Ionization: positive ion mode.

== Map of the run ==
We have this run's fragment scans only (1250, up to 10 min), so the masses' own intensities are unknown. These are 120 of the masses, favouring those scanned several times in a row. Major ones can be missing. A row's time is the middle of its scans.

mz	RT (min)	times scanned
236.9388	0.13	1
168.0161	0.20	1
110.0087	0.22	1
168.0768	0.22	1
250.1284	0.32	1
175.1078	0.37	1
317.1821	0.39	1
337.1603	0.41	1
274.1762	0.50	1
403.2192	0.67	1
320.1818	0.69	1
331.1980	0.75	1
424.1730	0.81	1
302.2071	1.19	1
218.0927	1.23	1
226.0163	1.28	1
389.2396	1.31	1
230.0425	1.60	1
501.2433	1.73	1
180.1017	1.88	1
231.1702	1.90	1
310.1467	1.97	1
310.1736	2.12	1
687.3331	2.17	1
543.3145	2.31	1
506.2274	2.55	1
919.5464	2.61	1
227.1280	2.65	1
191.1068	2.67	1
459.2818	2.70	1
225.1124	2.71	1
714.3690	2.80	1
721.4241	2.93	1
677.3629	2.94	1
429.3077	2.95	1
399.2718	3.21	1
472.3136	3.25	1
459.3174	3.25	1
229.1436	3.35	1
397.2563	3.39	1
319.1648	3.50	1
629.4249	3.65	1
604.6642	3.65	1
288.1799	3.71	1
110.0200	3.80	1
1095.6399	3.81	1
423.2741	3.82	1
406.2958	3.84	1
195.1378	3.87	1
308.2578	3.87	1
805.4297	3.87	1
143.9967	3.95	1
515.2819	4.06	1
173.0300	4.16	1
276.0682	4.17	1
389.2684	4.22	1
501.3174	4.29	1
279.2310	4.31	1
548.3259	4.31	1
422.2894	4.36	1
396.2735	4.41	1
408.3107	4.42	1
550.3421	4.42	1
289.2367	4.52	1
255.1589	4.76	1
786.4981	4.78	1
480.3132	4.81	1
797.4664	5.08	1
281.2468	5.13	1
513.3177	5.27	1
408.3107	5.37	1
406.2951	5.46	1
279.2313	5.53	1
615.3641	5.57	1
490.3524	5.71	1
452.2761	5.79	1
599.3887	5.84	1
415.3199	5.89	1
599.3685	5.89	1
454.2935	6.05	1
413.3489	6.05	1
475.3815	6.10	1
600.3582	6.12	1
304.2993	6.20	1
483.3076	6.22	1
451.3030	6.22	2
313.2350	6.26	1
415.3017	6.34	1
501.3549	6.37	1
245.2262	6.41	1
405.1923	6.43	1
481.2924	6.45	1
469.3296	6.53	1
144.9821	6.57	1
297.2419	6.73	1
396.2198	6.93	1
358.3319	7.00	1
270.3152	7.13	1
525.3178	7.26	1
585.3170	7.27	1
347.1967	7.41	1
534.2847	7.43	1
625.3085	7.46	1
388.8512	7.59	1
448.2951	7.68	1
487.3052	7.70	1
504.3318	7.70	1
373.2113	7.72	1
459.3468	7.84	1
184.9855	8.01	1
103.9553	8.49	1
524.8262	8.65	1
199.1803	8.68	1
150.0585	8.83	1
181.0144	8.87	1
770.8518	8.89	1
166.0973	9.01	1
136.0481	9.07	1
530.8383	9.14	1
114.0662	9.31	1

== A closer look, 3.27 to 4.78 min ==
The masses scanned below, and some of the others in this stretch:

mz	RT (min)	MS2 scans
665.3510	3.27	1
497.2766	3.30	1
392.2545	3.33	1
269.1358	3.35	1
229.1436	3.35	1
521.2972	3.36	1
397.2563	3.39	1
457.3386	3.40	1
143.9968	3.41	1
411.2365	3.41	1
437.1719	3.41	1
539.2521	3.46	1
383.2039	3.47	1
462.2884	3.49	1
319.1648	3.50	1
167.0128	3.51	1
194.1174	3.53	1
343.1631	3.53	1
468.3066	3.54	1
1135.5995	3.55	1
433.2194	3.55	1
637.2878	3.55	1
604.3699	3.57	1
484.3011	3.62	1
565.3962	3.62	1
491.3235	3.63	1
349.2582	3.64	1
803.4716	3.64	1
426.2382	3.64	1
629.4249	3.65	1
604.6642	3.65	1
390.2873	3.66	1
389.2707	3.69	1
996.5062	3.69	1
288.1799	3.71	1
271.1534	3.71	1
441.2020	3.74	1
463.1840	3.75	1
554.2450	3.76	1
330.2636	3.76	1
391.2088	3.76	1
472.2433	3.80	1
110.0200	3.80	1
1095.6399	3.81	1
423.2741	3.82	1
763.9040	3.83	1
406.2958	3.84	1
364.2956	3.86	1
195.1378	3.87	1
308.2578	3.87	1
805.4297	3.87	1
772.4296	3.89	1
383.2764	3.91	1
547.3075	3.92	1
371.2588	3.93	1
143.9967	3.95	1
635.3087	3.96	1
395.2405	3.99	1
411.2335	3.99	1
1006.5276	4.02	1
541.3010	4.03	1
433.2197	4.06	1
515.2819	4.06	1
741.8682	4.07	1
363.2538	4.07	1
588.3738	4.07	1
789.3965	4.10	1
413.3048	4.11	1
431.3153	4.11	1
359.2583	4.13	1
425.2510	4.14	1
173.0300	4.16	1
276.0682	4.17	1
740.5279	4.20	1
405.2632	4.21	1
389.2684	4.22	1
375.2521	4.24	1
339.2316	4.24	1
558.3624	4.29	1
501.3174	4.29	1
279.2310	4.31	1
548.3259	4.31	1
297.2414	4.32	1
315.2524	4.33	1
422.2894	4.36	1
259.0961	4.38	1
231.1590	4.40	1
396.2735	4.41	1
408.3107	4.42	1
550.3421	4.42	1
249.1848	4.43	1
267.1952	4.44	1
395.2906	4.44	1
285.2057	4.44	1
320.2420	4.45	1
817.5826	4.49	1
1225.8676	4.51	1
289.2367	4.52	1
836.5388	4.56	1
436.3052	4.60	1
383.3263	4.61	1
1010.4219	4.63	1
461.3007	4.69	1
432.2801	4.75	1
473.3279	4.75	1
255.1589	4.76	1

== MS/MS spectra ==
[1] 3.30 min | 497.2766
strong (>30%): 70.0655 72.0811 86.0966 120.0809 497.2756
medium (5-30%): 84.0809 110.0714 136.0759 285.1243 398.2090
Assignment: Small ions: 136.0759 C8H10NO+, 120.0809 C8H10N+, 110.0714 C5H8N3+, 86.0966 C5H12N+, 84.0809 C5H10N+, 72.0811 C4H10N+, 70.0655 C4H8N+. Possible markers: 136.0759 (tyrosine immonium), 120.0809 (phenylalanine immonium), 86.0966 (leucine or isoleucine immonium). No confident formula. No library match.

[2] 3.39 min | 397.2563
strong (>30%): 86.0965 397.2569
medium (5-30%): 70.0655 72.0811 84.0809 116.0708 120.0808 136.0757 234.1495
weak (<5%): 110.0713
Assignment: Candidate ion formulas, none certain: C18H33N6O4+ 0.72. Top candidate: [M+H]+ of C18H32N6O4. Under C18H33N6O4+: peaks explained: 234.1495 C14H20NO2+, 136.0757 C8H10NO+, 120.0808 C8H10N+, 116.0708 C5H10NO2+, 110.0713 C5H8N3+, 86.0965 C5H12N+, 84.0809 C5H10N+, 72.0811 C4H10N+, 70.0655 C4H8N+. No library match.

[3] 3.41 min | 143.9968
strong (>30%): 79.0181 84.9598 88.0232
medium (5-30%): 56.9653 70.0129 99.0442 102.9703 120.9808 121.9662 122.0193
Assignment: Likely inorganic or metal-containing ion. A better scan would help confirm this.

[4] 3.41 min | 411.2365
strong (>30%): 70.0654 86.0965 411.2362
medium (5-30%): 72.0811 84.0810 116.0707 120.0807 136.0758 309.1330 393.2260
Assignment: Precursor loses H2O to 393.2260. Small ions: 136.0758 C8H10NO+, 120.0807 C8H10N+, 116.0707 C5H10NO2+, 86.0965 C5H12N+, 84.0810 C5H10N+, 72.0811 C4H10N+, 70.0654 C4H8N+. Possible markers: 136.0758 (tyrosine immonium), 120.0807 (phenylalanine immonium), 86.0965 (leucine or isoleucine immonium). No confident formula. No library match.

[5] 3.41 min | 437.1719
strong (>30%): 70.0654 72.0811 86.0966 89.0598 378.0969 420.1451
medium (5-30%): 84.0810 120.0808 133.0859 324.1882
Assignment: Precursor loses NH3 to 420.1451. Candidate ion formulas, none certain: C24H25N2O6+ 0.58; C19H30N2NaO6S+ 0.21. Under C24H25N2O6+: fragment formulas: 420.1451 C24H22NO6+, 378.0969 C21H16NO6+, 120.0808 C8H10N+, 86.0966 C5H12N+, 84.0810 C5H10N+, 72.0811 C4H10N+, 70.0654 C4H8N+. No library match.

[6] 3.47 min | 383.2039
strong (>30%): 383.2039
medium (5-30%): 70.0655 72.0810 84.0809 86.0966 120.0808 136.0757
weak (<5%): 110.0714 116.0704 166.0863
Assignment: Small ions: 120.0808 C8H10N+, 116.0704 C5H10NO2+, 110.0714 C5H8N3+, 86.0966 C5H12N+, 84.0809 C5H10N+, 72.0810 C4H10N+, 70.0655 C4H8N+. Possible markers: 120.0808 (phenylalanine immonium), 86.0966 (leucine or isoleucine immonium), 84.0809 (lysine or pipecolate immonium). Candidate ion formulas, none certain: C16H27N6O5+ 0.30. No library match.

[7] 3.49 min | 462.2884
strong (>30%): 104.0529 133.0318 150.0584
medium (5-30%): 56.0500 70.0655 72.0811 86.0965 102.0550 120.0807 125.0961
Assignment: Best ion formula, uncertain: C23H44NO6S+.
Peak assignments:
  150.0584 = C5H12NO2S+
  133.0318 = C5H9O2S+
  125.0961 = C8H13O+
  120.0807 = C8H10N+
  104.0529 = C4H10NS+
  102.0550 = C4H8NO2+
  86.0965 = C5H12N+
  72.0811 = C4H10N+
  70.0655 = C4H8N+
  56.0500 = C3H6N+

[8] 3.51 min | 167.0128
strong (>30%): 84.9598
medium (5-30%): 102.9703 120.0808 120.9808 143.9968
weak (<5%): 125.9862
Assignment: Likely inorganic or metal-containing ion.

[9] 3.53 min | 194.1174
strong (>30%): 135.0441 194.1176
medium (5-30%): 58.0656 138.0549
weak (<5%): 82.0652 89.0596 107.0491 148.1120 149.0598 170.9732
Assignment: [M]+ of C11H16NO2; best candidate, uncertain: (4-carboxyphenyl)methyl-trimethylazanium, C[N+](C)(C)Cc1ccc(C(=O)O)cc1.
Peak assignments:
  194.1176 = C11H16NO2+ precursor
  149.0598 = C9H9O2+ (C2H7N lost)
  138.0549 = C7H8NO2+ (C4H8 lost)
  135.0441 = C8H7O2+ (C3H9N lost)
  107.0491 = C7H7O+ (C4H9NO lost)
  82.0652 = C5H8N+
  58.0656 = C3H8N+
Chance of each structure for C11H16NO2 [M]+:
  55% (4-carboxyphenyl)methyl-trimethylazanium, C[N+](C)(C)Cc1ccc(C(=O)O)cc1
  6% (3-carboxyphenyl)methyl-trimethylazanium, C[N+](C)(C)Cc1cccc(C(=O)O)c1
  39% not listed

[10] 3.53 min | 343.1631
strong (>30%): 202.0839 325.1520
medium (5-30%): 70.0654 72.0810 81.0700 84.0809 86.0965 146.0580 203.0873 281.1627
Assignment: Best ion formula, uncertain: C17H24N2NaO4+. This ion alone may not settle the call.
Peak assignments:
  325.1520 = C17H22N2NaO3+ (H2O lost)
  281.1627 = C16H22N2NaO+ (CH2O3 lost)
  202.0839 = C10H13NNaO2+
  146.0580 = C7H9NNaO+
  86.0965 = C5H12N+
  84.0809 = C5H10N+
  81.0700 = C6H9+
  72.0810 = C4H10N+
  70.0654 = C4H8N+

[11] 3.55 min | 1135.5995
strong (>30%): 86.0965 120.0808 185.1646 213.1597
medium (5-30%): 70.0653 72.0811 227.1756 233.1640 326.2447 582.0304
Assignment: Small ions: 120.0808 C8H10N+, 86.0965 C5H12N+, 72.0811 C4H10N+, 70.0653 C4H8N+. Possible markers: 120.0808 (phenylalanine immonium), 86.0965 (leucine or isoleucine immonium). No confident formula. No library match.

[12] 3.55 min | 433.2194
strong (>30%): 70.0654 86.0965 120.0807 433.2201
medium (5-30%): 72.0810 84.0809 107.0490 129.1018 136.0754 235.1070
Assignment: Small ions: 120.0807 C8H10N+, 86.0965 C5H12N+, 84.0809 C5H10N+, 72.0810 C4H10N+, 70.0654 C4H8N+. Possible markers: 120.0807 (phenylalanine immonium), 84.0809 (lysine or pipecolate immonium), 70.0654 (proline immonium). No confident formula. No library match.

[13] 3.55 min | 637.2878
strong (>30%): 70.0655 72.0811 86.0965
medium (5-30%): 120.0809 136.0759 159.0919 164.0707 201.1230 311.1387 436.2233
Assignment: C33H41N4O9+; most likely C33H40N4O9 as [M+H]+. No structure assigned.
Peak assignments:
  436.2233 = C25H30N3O4+
  311.1387 = C18H19N2O3+
  201.1230 = C9H17N2O3+
  164.0707 = C9H10NO2+
  159.0919 = C10H11N2+
  136.0759 = C8H10NO+
  120.0809 = C8H10N+
  86.0965 = C5H12N+
  72.0811 = C4H10N+
  70.0655 = C4H8N+

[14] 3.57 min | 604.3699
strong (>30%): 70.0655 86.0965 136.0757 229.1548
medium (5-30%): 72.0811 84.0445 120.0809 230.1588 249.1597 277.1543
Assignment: Tentatively CCC(C)C(NC(=O)C(N)Cc1ccc(O)cc1)C(=O)NC(C(=O)N1CCCC1C(=O)NC(CC(C)C)C(=O)O)C(C)C or a related isomer (C31H49N5O7, [M+H]+). Likely class: Polypeptides.
Peak assignments:
  277.1543 = C15H21N2O3+
  249.1597 = C14H21N2O2+
  229.1548 = C11H21N2O3+
  136.0757 = C8H10NO+
  120.0809 = C8H10N+
  86.0965 = C5H12N+
  84.0445 = C4H6NO+
  72.0811 = C4H10N+
  70.0655 = C4H8N+
Chance of each structure for C31H49N5O7 [M+H]+:
  10% CCC(C)C(NC(=O)C(N)Cc1ccc(O)cc1)C(=O)NC(C(=O)N1CCCC1C(=O)NC(CC(C)C)C(=O)O)C(C)C
  90% not listed

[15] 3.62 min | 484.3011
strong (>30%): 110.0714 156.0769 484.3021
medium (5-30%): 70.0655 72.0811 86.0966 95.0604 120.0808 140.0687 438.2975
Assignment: C24H42N3O7+; most likely C24H41N3O7 as [M+H]+. No structure assigned. Likely class: Carboxylic acids and derivatives. A better scan would help confirm this.
Peak assignments:
  484.3021 = C24H42N3O7+ precursor
  438.2975 = C23H40N3O5+ (CH2O2 lost)
  156.0769 = C6H10N3O2+
  120.0808 = C8H10N+
  110.0714 = C5H8N3+
  95.0604 = C5H7N2+
  86.0966 = C5H12N+
  72.0811 = C4H10N+
  70.0655 = C4H8N+

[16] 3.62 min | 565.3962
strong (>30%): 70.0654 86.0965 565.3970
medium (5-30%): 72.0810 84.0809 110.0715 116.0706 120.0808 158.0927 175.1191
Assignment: Tentatively Arg-CA, CC(CCC(=O)NC(CCCNC(=N)N)C(=O)O)C1CCC2C3C(O)CC4CC(O)CCC4(C)C3CC(O)C12C or a related isomer (C30H52N4O6, [M+H]+). Likely class: Steroids and steroid derivatives. A better scan would help confirm this.
Peak assignments:
  565.3970 = C30H53N4O6+ precursor
  175.1191 = C6H15N4O2+
  158.0927 = C6H12N3O2+
  120.0808 = C8H10N+
  116.0706 = C5H10NO2+
  110.0715 = C5H8N3+
  86.0965 = C5H12N+
  84.0809 = C5H10N+
  72.0810 = C4H10N+
  70.0654 = C4H8N+

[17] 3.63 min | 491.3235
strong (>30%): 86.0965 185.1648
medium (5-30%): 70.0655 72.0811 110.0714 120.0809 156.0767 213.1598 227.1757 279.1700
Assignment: Tentatively CC(C)CC(N)C(=O)NC(CC(C)C)C(=O)NC(C(=O)NC(Cc1ccccc1)C(=O)O)C(C)C or a related isomer (C26H42N4O5, [M+H]+). Likely class: Polypeptides.
Peak assignments:
  279.1700 = C15H23N2O3+
  227.1757 = C12H23N2O2+
  213.1598 = C11H21N2O2+
  185.1648 = C10H21N2O+
  156.0767 = C6H10N3O2+
  120.0809 = C8H10N+
  110.0714 = C5H8N3+
  86.0965 = C5H12N+
  72.0811 = C4H10N+
  70.0655 = C4H8N+

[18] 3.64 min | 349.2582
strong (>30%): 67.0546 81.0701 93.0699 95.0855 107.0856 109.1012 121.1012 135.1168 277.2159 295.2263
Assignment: Precursor loses 3 H2O to 295.2263. Small ions: 135.1168 C10H15+, 121.1012 C9H13+, 109.1012 C8H13+, 107.0856 C8H11+, 95.0855 C7H11+, 93.0699 C7H9+, 81.0701 C6H9+, 67.0546 C5H7+. No confident formula. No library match.

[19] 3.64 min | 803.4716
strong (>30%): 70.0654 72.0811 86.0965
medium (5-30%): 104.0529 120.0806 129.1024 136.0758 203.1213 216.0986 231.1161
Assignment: Small ions: 136.0758 C8H10NO+, 129.1024 C6H13N2O+, 120.0806 C8H10N+, 86.0965 C5H12N+, 72.0811 C4H10N+, 70.0654 C4H8N+. Possible markers: 120.0806 (phenylalanine immonium), 86.0965 (leucine or isoleucine immonium), 70.0654 (proline immonium). No confident formula. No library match.

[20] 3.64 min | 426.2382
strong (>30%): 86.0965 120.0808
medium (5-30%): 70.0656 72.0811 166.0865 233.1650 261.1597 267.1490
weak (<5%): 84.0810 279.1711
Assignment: C24H32N3O4+; most likely C24H31N3O4 as [M+H]+. No structure assigned. Likely class: Polypeptides.
Peak assignments:
  267.1490 = C17H19N2O+
  261.1597 = C15H21N2O2+
  233.1650 = C14H21N2O+
  166.0865 = C9H12NO2+
  120.0808 = C8H10N+
  86.0965 = C5H12N+
  84.0810 = C5H10N+
  72.0811 = C4H10N+
  70.0656 = C4H8N+
Chance of each structure for C24H31N3O4 [M+H]+:
  25% Phe-Leu-Phe, CC(C)CC(NC(=O)C(N)Cc1ccccc1)C(=O)NC(Cc1ccccc1)C(=O)O
  14% Leu-Phe-Phe, CC(C)CC(N)C(=O)NC(Cc1ccccc1)C(=O)NC(Cc1ccccc1)C(=O)O
  4% Phe-Phe-Leu, CC(C)CC(NC(=O)C(Cc1ccccc1)NC(=O)C(N)Cc1ccccc1)C(=O)O
  3% Phe-Ile-Phe, CCC(C)C(NC(=O)C(N)Cc1ccccc1)C(=O)NC(Cc1ccccc1)C(=O)O
  54% not listed

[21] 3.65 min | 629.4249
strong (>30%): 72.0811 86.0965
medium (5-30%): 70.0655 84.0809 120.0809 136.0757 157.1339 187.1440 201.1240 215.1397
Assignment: C30H57N6O8+; most likely C30H56N6O8 as [M+H]+. No structure assigned. A better scan would help confirm this.
Peak assignments:
  215.1397 = C10H19N2O3+
  201.1240 = C9H17N2O3+
  187.1440 = C9H19N2O2+
  157.1339 = C8H17N2O+
  136.0757 = C8H10NO+
  120.0809 = C8H10N+
  86.0965 = C5H12N+
  84.0809 = C5H10N+
  72.0811 = C4H10N+
  70.0655 = C4H8N+

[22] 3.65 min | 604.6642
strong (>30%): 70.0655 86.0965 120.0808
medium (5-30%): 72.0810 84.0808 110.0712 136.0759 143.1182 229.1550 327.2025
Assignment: Small ions: 143.1182 C7H15N2O+, 136.0759 C8H10NO+, 120.0808 C8H10N+, 110.0712 C5H8N3+, 86.0965 C5H12N+, 84.0808 C5H10N+, 72.0810 C4H10N+, 70.0655 C4H8N+. Possible markers: 120.0808 (phenylalanine immonium), 86.0965 (leucine or isoleucine immonium), 70.0655 (proline immonium). No confident formula. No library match.

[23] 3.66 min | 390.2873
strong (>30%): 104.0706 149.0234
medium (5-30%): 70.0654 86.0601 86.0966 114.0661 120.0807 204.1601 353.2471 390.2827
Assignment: Best ion formula, uncertain: C20H40NO6+. A better scan would help confirm this.
Peak assignments:
  390.2827 = C20H40NO6+ precursor
  204.1601 = C10H22NO3+
  149.0234 = C8H5O3+

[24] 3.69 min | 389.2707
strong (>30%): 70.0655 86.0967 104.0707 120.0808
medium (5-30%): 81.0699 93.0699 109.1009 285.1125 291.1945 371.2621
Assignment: Small ions: 120.0808 C8H10N+, 109.1009 C8H13+, 104.0707 C4H10NO2+, 93.0699 C7H9+, 86.0967 C5H12N+, 81.0699 C6H9+, 70.0655 C4H8N+. Possible markers: 120.0808 (phenylalanine immonium), 86.0967 (leucine or isoleucine immonium), 70.0655 (proline immonium). No confident formula. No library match.

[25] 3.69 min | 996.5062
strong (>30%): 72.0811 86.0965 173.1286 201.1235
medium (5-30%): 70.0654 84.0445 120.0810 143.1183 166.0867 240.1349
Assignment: Small ions: 143.1183 C7H15N2O+, 120.0810 C8H10N+, 86.0965 C5H12N+, 84.0445 C4H6NO+, 72.0811 C4H10N+, 70.0654 C4H8N+. Possible markers: 120.0810 (phenylalanine immonium), 86.0965 (leucine or isoleucine immonium), 70.0654 (proline immonium). No confident formula. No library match.

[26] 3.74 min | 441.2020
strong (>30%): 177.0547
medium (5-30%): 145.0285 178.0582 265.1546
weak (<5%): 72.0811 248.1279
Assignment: C24H28N2O6, seen as [M+H]+. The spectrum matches Diferuloyl putrescine, c1(OC)cc(C=CC(=O)NCCCCNC(=O)C=Cc2ccc(O)c(OC)c2)ccc1O (MSI level 2). Belongs to Benzenoids / Phenols.
Peak assignments:
  265.1546 = C14H21N2O3+ (piece *NCCCCNC(=O)C=Cc1ccc(O)c(OC)c1)
  248.1279 = C14H18NO3+ (piece *CCCCNC(=O)C=Cc1ccc(O)c(OC)c1)
  177.0547 = C10H9O3+ feruloyl acylium
  145.0285 = C9H5O2+

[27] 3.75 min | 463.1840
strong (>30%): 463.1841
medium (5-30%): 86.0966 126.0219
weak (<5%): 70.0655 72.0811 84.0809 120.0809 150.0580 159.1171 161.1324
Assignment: Appears at about the same time as scan 26, and the two masses fit one molecule, C24H28N2O6, as [M+H]+ there and [M+Na]+ here. [M+Na]+ of C24H28N2O6, probably Diferuloyl putrescine, COc1cc(C=CC(=O)NCCCCNC(=O)C=Cc2ccc(O)c(OC)c2)ccc1O. Likely class: Cinnamic acids and derivatives. This ion alone may not settle the call.
Peak assignments:
  463.1841 = C24H28N2NaO6+ precursor
  161.1324 = C12H17+
  159.1171 = C12H15+
  120.0809 = C8H10N+
  86.0966 = C5H12N+
  84.0809 = C5H10N+
  72.0811 = C4H10N+
  70.0655 = C4H8N+

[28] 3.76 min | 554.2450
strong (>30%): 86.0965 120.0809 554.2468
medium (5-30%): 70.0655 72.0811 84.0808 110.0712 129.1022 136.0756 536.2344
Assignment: Precursor loses H2O to 536.2344. Small ions: 120.0809 C8H10N+, 110.0712 C5H8N3+, 86.0965 C5H12N+, 84.0808 C5H10N+, 72.0811 C4H10N+, 70.0655 C4H8N+. Possible markers: 120.0809 (phenylalanine immonium), 86.0965 (leucine or isoleucine immonium), 70.0655 (proline immonium). Candidate ion formulas, none certain: C24H36N5O10+ 0.12. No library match.

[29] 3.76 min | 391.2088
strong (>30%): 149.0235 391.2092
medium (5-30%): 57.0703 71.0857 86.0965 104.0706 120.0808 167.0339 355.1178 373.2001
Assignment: Small ions: 120.0808 C8H10N+, 104.0706 C4H10NO2+, 86.0965 C5H12N+, 71.0857 C5H11+, 57.0703 C4H9+. Possible markers: 86.0965 (leucine or isoleucine immonium). No confident formula. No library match.

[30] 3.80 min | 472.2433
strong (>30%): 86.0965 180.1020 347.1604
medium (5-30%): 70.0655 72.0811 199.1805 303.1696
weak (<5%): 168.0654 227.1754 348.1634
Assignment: Best ion formula, uncertain: C25H34N3O6+. This ion alone may not settle the call.
Peak assignments:
  347.1604 = C18H23N2O5+
  303.1696 = C17H23N2O3+
  227.1754 = C12H23N2O2+
  199.1805 = C11H23N2O+
  180.1020 = C10H14NO2+
  168.0654 = C8H10NO3+
  86.0965 = C5H12N+
  72.0811 = C4H10N+
  70.0655 = C4H8N+

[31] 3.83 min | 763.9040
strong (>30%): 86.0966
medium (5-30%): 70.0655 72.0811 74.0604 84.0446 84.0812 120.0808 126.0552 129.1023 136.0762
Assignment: Small ions: 136.0762 C8H10NO+, 129.1023 C6H13N2O+, 126.0552 C6H8NO2+, 120.0808 C8H10N+, 86.0966 C5H12N+, 84.0812 C5H10N+, 84.0446 C4H6NO+, 74.0604 C3H8NO+, 72.0811 C4H10N+, 70.0655 C4H8N+. Possible markers: 120.0808 (phenylalanine immonium), 86.0966 (leucine or isoleucine immonium), 70.0655 (proline immonium). No confident formula. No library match.

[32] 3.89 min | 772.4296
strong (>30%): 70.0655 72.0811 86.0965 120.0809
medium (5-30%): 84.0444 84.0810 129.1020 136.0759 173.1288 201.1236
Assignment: Small ions: 173.1288 C8H17N2O2+, 136.0759 C8H10NO+, 120.0809 C8H10N+, 86.0965 C5H12N+, 84.0810 C5H10N+, 84.0444 C4H6NO+, 72.0811 C4H10N+, 70.0655 C4H8N+. Possible markers: 136.0759 (tyrosine immonium), 120.0809 (phenylalanine immonium), 86.0965 (leucine or isoleucine immonium). No confident formula. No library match.

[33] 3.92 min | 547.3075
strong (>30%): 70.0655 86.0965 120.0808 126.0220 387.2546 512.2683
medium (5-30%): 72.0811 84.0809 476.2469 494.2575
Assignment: C26H47N2O8S+; most likely C26H43NO8S as [M+NH4]+. No structure assigned.
Peak assignments:
  512.2683 = C26H42NO7S+ (H2O + NH3 lost)
  494.2575 = C26H40NO6S+ (2 H2O + NH3 lost)
  476.2469 = C26H38NO5S+
  387.2546 = C24H35O4+
  126.0220 = C2H8NO3S+
  120.0808 = C8H10N+
  86.0965 = C5H12N+
  84.0809 = C5H10N+
  72.0811 = C4H10N+
  70.0655 = C4H8N+

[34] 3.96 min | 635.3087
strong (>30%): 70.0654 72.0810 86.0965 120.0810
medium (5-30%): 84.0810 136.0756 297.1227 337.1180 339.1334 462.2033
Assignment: C34H43N4O8+; most likely C34H42N4O8 as [M+H]+. No structure assigned. Likely class: Tetrapyrroles and derivatives. A better scan would help confirm this.
Peak assignments:
  462.2033 = C26H28N3O5+
  339.1334 = C19H19N2O4+
  337.1180 = C19H17N2O4+
  297.1227 = C17H17N2O3+
  136.0756 = C8H10NO+
  120.0810 = C8H10N+
  86.0965 = C5H12N+
  84.0810 = C5H10N+
  72.0810 = C4H10N+
  70.0654 = C4H8N+
Chance of each structure for C34H42N4O8 [M+H]+:
  10% CCC1=C(C)C(Cc2[nH]c(C3c4[nH]c(CC5NC(=O)C(C)=C5CCO)c(C)c4C(=O)C3C(=O)OC)c(CCC(=O)O)c2C)NC1=O (in silico)
  90% not listed

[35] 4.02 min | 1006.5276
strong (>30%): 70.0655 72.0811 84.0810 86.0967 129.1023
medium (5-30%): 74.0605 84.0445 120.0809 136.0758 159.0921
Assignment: Small ions: 159.0921 C10H11N2+, 136.0758 C8H10NO+, 120.0809 C8H10N+, 86.0967 C5H12N+, 84.0810 C5H10N+, 84.0445 C4H6NO+, 74.0605 C3H8NO+, 72.0811 C4H10N+, 70.0655 C4H8N+. Possible markers: 159.0921 (tryptophan immonium), 136.0758 (tyrosine immonium), 120.0809 (phenylalanine immonium). No confident formula. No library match.

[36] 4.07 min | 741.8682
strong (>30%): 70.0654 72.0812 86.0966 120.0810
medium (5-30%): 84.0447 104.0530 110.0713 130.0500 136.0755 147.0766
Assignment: Small ions: 147.0766 C5H11N2O3+, 130.0500 C5H8NO3+, 120.0810 C8H10N+, 110.0713 C5H8N3+, 86.0966 C5H12N+, 84.0447 C4H6NO+, 72.0812 C4H10N+, 70.0654 C4H8N+. Possible markers: 120.0810 (phenylalanine immonium), 86.0966 (leucine or isoleucine immonium), 70.0654 (proline immonium). No confident formula. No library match.

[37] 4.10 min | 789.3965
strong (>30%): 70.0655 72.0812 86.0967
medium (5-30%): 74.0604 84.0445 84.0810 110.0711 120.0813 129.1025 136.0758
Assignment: Small ions: 136.0758 C8H10NO+, 129.1025 C6H13N2O+, 120.0813 C8H10N+, 110.0711 C5H8N3+, 86.0967 C5H12N+, 84.0810 C5H10N+, 84.0445 C4H6NO+, 74.0604 C3H8NO+, 72.0812 C4H10N+, 70.0655 C4H8N+. Possible markers: 136.0758 (tyrosine immonium), 120.0813 (phenylalanine immonium), 86.0967 (leucine or isoleucine immonium). No confident formula. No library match.

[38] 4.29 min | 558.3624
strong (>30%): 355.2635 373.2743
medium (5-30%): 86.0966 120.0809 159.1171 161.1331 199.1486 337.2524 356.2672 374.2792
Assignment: Composition C29H52NO9+; not identified further. Some main peaks are unassigned, so the spectrum may be mixed.

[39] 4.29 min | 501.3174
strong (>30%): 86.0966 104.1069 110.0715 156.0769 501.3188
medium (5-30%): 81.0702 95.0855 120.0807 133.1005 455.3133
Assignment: Precursor loses CH2O2 to 455.3133. Small ions: 156.0769 C6H10N3O2+, 133.1005 C10H13+, 120.0807 C8H10N+, 104.1069 C5H14NO+, 95.0855 C7H11+, 86.0966 C5H12N+, 81.0702 C6H9+. Possible markers: 120.0807 (phenylalanine immonium), 104.1069 (choline). Candidate ion formulas, none certain: C26H41N6O4+ 0.08. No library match.

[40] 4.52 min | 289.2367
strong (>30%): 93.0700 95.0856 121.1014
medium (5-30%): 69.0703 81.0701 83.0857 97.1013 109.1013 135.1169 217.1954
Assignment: C16H33O4+; most likely C16H32O4 as [M+H]+. No structure assigned. Likely class: Fatty Acyls.
Peak assignments:
  217.1954 = C16H25+
  135.1169 = C10H15+
  121.1014 = C9H13+
  109.1013 = C8H13+
  97.1013 = C7H13+
  95.0856 = C7H11+
  93.0700 = C7H9+
  83.0857 = C6H11+
  81.0701 = C6H9+
  69.0703 = C5H9+
Chance of each structure for C16H32O4 [M+H]+:
  13% 10,16-dihydroxyhexadecanoic acid, O=C(O)CCCCCCCCC(O)CCCCCCO
  5% 9,16-dihydroxy-palmitic acid, O=C(O)CCCCCCCC(O)CCCCCCCO
  3% 11,16-dihydroxyhexadecanoic acid, O=C(O)CCCCCCCCCC(O)CCCCCO
  79% not listed

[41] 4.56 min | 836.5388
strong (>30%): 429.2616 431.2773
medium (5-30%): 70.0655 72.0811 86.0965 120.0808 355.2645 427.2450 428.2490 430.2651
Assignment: Small ions: 120.0808 C8H10N+, 86.0965 C5H12N+, 72.0811 C4H10N+, 70.0655 C4H8N+. Possible markers: 86.0965 (leucine or isoleucine immonium). No confident formula. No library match.

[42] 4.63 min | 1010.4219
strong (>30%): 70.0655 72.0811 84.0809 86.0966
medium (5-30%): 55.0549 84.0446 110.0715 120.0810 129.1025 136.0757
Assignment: Small ions: 129.1025 C6H13N2O+, 120.0810 C8H10N+, 86.0966 C5H12N+, 84.0809 C5H10N+, 84.0446 C4H6NO+, 72.0811 C4H10N+, 70.0655 C4H8N+, 55.0549 C4H7+. Possible markers: 120.0810 (phenylalanine immonium), 86.0966 (leucine or isoleucine immonium), 84.0809 (lysine or pipecolate immonium). No confident formula. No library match.

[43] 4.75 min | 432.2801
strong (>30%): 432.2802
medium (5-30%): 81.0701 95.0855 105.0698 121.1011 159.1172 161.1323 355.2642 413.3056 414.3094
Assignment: C24H40NaO5+; most likely C24H40O5 as [M+Na]+. No structure assigned. Likely class: Steroids and steroid derivatives. What was isolated is the M+1 isotope of that ion.

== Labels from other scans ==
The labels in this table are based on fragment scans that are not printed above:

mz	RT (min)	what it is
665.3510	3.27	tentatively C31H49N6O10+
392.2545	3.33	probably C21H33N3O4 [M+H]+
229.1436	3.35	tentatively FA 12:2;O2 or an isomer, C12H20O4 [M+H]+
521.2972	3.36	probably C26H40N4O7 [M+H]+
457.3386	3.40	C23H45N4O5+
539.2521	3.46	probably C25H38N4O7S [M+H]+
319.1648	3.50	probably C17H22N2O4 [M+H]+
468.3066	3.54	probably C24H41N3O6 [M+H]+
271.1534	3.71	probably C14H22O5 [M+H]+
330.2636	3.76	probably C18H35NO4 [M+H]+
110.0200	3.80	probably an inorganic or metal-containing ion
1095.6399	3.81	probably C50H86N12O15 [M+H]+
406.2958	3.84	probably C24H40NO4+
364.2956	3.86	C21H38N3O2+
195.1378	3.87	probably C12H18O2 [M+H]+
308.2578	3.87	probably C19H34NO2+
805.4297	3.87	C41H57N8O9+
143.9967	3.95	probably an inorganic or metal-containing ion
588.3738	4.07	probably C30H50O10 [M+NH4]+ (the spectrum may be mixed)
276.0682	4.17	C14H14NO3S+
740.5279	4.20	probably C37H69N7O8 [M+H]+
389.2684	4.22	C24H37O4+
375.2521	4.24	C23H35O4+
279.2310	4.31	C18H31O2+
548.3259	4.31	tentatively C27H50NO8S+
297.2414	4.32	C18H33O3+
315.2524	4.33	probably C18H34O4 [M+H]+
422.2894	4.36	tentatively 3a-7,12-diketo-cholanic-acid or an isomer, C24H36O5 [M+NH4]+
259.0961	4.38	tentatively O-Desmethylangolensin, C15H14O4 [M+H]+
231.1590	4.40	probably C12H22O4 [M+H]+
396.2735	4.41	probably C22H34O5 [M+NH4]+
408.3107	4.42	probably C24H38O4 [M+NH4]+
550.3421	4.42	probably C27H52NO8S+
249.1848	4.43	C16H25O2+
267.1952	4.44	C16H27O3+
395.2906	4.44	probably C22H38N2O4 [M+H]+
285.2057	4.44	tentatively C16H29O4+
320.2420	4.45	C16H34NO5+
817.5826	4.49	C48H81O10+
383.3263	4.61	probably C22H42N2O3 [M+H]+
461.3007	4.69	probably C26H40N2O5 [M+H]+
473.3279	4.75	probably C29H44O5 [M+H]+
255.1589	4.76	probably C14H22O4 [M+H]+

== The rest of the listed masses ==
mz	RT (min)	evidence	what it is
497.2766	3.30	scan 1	unlabelled
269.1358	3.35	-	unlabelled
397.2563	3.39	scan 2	unlabelled
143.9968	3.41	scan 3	probably an inorganic or metal-containing ion
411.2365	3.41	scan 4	unlabelled
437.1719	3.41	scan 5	unlabelled
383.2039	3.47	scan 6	unlabelled
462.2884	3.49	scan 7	tentatively C23H44NO6S+
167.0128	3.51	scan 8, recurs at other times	probably an inorganic or metal-containing ion (perhaps background, or a peak's tail)
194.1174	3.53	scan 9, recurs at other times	tentatively (4-carboxyphenyl)methyl-trimethylazanium, C11H16NO2 [M]+, usually a lab contaminant (perhaps background, or a peak's tail)
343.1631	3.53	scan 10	tentatively C17H24N2NaO4+
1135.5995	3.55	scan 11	unlabelled
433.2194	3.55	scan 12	unlabelled
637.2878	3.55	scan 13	probably C33H40N4O9 [M+H]+
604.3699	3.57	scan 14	tentatively CCC(C)C(NC(=O)C(N)Cc1ccc(O)cc1)C(=O)NC(C(=O)N1CCCC1C(=O)NC(CC(C)C)C(=O)O)C(C)C or an isomer, C31H49N5O7 [M+H]+
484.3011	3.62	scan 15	probably C24H41N3O7 [M+H]+
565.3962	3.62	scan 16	tentatively Arg-CA or an isomer, C30H52N4O6 [M+H]+
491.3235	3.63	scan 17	tentatively CC(C)CC(N)C(=O)NC(CC(C)C)C(=O)NC(C(=O)NC(Cc1ccccc1)C(=O)O)C(C)C or an isomer, C26H42N4O5 [M+H]+
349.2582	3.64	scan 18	unlabelled
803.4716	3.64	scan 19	unlabelled
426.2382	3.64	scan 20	probably C24H31N3O4 [M+H]+
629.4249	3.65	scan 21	probably C30H56N6O8 [M+H]+
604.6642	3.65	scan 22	unlabelled
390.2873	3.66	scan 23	tentatively C20H40NO6+
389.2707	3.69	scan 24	unlabelled
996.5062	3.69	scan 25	unlabelled
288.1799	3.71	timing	probably [M+NH4]+ of the molecule that gives 271.1534 (C14H22O5)
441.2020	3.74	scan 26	putatively Diferuloyl putrescine, C24H28N2O6 [M+H]+
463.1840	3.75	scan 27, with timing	probably [M+Na]+ of the molecule that gives 441.2020 (putatively Diferuloyl putrescine)
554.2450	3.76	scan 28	unlabelled
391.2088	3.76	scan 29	unlabelled
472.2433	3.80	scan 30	tentatively C25H34N3O6+
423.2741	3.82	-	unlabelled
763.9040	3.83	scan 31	unlabelled
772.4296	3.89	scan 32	unlabelled
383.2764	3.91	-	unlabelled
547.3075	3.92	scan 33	probably C26H43NO8S [M+NH4]+
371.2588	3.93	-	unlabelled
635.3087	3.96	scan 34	probably C34H42N4O8 [M+H]+
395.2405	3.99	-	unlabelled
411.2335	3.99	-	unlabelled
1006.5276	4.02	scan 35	unlabelled
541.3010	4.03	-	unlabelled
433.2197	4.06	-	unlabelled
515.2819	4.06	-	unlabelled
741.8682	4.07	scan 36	unlabelled
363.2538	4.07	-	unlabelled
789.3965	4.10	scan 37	unlabelled
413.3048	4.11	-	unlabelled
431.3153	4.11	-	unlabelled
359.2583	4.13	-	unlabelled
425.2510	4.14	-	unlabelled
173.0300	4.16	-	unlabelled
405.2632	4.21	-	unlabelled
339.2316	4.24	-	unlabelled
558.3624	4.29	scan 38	probably C29H52NO9+ (the spectrum may be mixed)
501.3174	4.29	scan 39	unlabelled
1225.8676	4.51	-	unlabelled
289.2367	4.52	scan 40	probably C16H32O4 [M+H]+
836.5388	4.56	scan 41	unlabelled
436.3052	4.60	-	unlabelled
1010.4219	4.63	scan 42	unlabelled
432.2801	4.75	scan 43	perhaps an isotope peak of C24H40NaO5+

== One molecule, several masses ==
- At 3.71 min, 2 masses probably come from one molecule, C14H22O5: 271.1534 [M+H]+ and 288.1799 [M+NH4]+.
- At 3.74 min, 2 masses probably come from one molecule, putatively Diferuloyl putrescine (C24H28N2O6): 441.2020 [M+H]+ and 463.1840 [M+Na]+.